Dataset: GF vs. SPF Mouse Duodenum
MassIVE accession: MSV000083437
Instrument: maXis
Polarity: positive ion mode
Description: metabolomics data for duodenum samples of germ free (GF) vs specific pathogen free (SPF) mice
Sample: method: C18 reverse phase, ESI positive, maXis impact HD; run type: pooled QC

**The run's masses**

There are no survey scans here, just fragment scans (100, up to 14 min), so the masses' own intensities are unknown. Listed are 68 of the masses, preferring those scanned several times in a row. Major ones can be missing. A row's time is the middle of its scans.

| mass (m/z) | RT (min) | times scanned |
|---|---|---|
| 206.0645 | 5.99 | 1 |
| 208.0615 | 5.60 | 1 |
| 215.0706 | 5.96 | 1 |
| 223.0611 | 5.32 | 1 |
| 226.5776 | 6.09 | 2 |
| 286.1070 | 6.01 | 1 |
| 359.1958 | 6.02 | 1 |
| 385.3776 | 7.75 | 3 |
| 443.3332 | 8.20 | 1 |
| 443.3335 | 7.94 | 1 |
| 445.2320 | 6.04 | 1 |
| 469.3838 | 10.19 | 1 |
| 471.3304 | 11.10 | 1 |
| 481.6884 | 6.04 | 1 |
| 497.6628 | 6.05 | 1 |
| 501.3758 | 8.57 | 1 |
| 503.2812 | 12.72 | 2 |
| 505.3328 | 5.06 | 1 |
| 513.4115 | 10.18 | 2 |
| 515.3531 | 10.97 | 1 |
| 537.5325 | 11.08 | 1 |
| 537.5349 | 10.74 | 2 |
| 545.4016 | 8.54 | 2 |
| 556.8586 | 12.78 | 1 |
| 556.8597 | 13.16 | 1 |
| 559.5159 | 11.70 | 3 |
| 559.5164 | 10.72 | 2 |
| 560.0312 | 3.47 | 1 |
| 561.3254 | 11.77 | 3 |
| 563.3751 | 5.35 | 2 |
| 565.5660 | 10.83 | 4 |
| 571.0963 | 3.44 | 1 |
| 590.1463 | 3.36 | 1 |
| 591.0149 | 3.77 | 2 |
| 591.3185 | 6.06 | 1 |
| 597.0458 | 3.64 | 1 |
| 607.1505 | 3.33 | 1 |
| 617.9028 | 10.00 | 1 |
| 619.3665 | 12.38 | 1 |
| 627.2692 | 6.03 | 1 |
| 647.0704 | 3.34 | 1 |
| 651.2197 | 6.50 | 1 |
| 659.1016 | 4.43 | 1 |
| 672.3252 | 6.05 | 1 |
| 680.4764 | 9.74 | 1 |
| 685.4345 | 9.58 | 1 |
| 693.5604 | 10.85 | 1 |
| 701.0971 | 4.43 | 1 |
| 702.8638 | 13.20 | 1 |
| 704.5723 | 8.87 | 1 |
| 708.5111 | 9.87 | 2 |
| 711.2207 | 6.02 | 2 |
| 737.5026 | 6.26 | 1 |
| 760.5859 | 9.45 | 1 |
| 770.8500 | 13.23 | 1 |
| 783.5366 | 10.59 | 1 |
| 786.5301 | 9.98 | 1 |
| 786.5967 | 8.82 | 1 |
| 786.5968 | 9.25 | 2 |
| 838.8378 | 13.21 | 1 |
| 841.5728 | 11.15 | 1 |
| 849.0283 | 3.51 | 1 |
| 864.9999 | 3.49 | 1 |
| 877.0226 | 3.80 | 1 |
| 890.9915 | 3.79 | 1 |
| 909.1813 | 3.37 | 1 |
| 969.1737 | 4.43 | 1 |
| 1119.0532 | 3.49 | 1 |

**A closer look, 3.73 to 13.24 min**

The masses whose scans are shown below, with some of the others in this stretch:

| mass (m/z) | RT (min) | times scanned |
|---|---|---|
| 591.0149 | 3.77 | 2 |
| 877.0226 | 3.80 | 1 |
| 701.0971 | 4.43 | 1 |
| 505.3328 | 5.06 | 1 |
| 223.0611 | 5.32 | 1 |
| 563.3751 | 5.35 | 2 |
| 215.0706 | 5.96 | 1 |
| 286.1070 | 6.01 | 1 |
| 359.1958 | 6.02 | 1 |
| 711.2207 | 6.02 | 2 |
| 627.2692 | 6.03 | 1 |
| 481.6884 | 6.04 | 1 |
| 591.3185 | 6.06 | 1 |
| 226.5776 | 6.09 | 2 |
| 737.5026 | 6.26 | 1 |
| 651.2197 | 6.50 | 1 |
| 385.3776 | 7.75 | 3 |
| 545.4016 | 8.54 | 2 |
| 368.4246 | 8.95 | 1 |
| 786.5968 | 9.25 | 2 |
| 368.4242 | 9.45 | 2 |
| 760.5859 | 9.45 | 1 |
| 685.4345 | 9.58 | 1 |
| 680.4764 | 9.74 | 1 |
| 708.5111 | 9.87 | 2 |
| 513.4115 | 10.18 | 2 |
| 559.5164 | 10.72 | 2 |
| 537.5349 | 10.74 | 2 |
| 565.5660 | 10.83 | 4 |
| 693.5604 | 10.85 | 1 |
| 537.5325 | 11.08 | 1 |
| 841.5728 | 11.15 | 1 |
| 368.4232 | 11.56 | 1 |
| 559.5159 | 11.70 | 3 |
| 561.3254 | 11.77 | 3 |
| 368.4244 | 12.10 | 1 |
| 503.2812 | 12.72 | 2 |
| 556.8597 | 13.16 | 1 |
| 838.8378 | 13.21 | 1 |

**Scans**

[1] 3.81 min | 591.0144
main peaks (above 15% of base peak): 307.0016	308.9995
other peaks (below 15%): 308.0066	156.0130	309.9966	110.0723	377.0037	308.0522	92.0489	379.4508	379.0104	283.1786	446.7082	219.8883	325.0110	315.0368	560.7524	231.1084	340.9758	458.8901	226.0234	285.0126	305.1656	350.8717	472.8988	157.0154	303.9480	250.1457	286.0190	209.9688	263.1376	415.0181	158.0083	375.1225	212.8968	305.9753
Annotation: Composition C20H18Cl2N8NaO4S2+; not identified further. A better scan would help confirm this. Estimated probability 0.94.

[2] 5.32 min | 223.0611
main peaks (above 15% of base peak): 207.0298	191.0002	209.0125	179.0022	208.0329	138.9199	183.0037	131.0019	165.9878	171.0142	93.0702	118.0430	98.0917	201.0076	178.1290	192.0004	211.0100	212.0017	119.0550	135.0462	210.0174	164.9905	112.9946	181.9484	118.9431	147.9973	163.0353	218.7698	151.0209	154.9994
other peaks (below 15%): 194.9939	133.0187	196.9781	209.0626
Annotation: Mass differences fit C5H8 to 154.9994. No formula scored well. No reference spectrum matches.

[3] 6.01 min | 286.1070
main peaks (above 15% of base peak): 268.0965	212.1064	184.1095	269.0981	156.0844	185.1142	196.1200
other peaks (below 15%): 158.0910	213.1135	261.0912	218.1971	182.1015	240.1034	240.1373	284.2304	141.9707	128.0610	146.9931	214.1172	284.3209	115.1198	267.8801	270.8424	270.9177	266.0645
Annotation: Mass differences fit H2O to 268.0965, C2H2O3 to 212.1064. Likely Coumarin 343, O=C(O)c1cc2cc3c4c(c2oc1=O)CCCN4CCC3 (C16H15NO4, [M+H]+).

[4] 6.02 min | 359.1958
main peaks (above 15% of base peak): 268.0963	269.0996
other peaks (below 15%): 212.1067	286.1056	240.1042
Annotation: Tentative composition C20H27N2O4+. Some main peaks are unassigned, so the spectrum may be mixed.

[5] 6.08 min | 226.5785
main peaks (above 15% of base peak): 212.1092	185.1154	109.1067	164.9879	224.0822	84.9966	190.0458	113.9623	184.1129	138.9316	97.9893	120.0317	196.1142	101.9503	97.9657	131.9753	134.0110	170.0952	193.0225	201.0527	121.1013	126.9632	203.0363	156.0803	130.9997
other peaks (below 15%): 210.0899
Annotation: No formula scored well. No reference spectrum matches.

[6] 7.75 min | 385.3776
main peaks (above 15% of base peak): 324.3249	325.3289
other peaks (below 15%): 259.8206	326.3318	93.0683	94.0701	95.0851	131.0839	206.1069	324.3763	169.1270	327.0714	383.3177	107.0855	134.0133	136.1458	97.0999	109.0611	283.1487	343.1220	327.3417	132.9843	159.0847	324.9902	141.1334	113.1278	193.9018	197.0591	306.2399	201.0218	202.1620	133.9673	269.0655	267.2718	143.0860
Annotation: C23H49N2O2+; most likely C23H48N2O2 as [M+H]+. No structure assigned. A better scan would help confirm this. Estimated probability 0.74.
Chance of each structure for C23H48N2O2 [M+H]+:
- N,N-dimethyl-3-(octadecanoylamino)propan-1-amine oxide, CCCCCCCCCCCCCCCCCC(=O)NCCC[N+](C)(C)[O-] 47%
- CC(C)CCCCCCCCCCCCCCC(=O)NCCC[N+](C)(C)[O-] 4%
- other 49%

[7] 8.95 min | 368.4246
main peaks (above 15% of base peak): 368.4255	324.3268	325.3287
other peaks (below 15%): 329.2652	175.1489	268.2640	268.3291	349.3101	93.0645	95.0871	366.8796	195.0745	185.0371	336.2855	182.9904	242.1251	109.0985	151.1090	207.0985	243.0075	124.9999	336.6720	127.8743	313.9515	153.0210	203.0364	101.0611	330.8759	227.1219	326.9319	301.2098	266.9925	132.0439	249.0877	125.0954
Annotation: Tentative composition C25H54N+. Some main peaks are unassigned, so the spectrum may be mixed.

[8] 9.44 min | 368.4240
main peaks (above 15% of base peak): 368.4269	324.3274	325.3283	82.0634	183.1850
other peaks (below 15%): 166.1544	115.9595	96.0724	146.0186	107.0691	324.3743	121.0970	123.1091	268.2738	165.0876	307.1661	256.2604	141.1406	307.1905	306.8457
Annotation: Tentative composition C25H54N+. A better scan would help confirm this. Some main peaks are unassigned, so the spectrum may be mixed.

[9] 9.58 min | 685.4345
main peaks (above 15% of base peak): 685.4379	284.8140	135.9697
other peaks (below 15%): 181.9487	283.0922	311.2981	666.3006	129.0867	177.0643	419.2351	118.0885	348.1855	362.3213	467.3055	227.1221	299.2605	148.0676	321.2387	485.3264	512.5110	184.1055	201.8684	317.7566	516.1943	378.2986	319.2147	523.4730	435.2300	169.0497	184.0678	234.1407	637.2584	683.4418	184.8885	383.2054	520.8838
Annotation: Composition C42H63NaO4P+; not identified further. This ion alone may not settle the call.

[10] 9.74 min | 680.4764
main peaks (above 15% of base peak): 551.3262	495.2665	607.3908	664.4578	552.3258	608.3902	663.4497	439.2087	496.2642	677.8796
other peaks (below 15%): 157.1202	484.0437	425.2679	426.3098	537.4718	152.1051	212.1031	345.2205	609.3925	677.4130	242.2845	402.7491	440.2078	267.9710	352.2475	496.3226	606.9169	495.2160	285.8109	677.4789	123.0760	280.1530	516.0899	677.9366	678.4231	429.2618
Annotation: Mass differences fit NH3 to 663.4497. Tentative composition C42H67NO4P+. A better scan would help confirm this.

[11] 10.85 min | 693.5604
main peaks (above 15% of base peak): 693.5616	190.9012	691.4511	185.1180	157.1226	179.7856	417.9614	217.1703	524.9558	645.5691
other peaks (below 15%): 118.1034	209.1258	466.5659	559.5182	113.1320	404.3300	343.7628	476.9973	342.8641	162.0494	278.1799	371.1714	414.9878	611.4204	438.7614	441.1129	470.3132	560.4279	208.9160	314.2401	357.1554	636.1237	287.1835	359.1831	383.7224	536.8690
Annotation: No formula scored well. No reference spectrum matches.

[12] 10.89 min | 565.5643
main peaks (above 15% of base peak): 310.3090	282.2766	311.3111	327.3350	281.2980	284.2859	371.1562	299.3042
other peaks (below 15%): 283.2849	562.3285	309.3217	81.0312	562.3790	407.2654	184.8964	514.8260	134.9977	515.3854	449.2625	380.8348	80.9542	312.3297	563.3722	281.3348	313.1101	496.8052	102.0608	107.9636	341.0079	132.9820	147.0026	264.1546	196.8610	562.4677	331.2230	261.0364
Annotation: Composition C36H73N2O2+; not identified further. A better scan would help confirm this.

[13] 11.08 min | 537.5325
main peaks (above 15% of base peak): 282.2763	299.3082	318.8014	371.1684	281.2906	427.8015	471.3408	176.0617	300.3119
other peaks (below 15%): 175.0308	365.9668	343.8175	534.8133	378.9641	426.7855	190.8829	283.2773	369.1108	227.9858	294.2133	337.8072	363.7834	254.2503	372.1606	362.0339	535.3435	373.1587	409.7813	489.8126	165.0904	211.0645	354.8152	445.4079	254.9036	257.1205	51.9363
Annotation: Tentative composition C34H69N2O2+. A better scan would help confirm this. Some main peaks are unassigned, so the spectrum may be mixed.

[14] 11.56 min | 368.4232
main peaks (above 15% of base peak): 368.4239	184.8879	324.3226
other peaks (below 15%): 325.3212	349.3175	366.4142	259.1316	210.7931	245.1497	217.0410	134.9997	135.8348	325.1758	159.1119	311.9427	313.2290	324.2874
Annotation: Tentative composition C25H54N+. A better scan would help confirm this.

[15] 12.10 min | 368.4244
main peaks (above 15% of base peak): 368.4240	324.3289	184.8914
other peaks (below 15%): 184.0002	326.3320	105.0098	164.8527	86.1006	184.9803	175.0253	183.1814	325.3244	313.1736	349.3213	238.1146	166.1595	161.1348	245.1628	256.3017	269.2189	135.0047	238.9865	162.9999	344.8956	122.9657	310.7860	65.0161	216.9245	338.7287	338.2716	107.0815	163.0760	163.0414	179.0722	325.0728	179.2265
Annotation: Tentative composition C25H54N+. Some main peaks are unassigned, so the spectrum may be mixed.

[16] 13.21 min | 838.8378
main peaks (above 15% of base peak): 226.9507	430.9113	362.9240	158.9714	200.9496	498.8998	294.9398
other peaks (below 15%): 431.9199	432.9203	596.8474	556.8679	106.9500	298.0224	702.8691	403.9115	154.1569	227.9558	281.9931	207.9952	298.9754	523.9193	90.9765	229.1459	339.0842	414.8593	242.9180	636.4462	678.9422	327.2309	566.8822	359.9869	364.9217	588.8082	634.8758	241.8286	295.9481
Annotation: Reads as salt cluster ion. A better scan would help confirm this. Estimated probability 0.91.

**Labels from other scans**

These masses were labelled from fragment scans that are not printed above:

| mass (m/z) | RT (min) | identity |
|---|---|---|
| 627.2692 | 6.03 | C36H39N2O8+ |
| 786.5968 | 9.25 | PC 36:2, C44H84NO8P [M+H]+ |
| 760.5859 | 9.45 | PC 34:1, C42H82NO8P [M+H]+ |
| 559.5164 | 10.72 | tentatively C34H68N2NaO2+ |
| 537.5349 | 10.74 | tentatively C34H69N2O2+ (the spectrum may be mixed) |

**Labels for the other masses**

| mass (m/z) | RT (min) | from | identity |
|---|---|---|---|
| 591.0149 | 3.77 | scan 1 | probably C20H18Cl2N8NaO4S2+ |
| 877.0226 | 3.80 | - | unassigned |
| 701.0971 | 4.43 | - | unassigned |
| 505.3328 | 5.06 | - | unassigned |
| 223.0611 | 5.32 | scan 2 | unassigned |
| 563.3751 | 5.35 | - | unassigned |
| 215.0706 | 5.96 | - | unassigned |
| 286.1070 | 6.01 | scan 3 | likely Coumarin 343, C16H15NO4 [M+H]+, usually a lab contaminant |
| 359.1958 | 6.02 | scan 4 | tentatively C20H27N2O4+ (the spectrum may be mixed) |
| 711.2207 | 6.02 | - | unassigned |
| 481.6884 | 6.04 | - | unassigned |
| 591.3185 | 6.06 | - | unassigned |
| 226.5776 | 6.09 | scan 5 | unassigned |
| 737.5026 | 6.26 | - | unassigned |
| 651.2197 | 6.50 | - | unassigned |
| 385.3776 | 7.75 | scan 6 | probably C23H48N2O2 [M+H]+ |
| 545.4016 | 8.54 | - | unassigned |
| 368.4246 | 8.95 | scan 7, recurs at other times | tentatively C25H54N+ (the spectrum may be mixed) (perhaps background, or a peak's tail) |
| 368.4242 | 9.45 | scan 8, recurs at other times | tentatively C25H54N+ (the spectrum may be mixed) (perhaps background, or a peak's tail) |
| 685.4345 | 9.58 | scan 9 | probably C42H63NaO4P+ |
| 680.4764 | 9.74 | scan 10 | tentatively C42H67NO4P+ |
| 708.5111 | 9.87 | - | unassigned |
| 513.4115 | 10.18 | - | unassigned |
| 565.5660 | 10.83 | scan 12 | probably C36H73N2O2+ |
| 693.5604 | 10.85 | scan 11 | unassigned |
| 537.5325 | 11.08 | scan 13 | tentatively C34H69N2O2+ (the spectrum may be mixed) |
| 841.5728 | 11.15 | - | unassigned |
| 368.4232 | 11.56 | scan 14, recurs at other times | tentatively C25H54N+ (perhaps background, or a peak's tail) |
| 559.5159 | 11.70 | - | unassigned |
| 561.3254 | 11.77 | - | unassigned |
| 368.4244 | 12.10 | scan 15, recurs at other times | tentatively C25H54N+ (the spectrum may be mixed) (perhaps background, or a peak's tail) |
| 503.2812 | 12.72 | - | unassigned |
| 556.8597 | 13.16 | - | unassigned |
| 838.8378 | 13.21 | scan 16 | probably a salt cluster ion |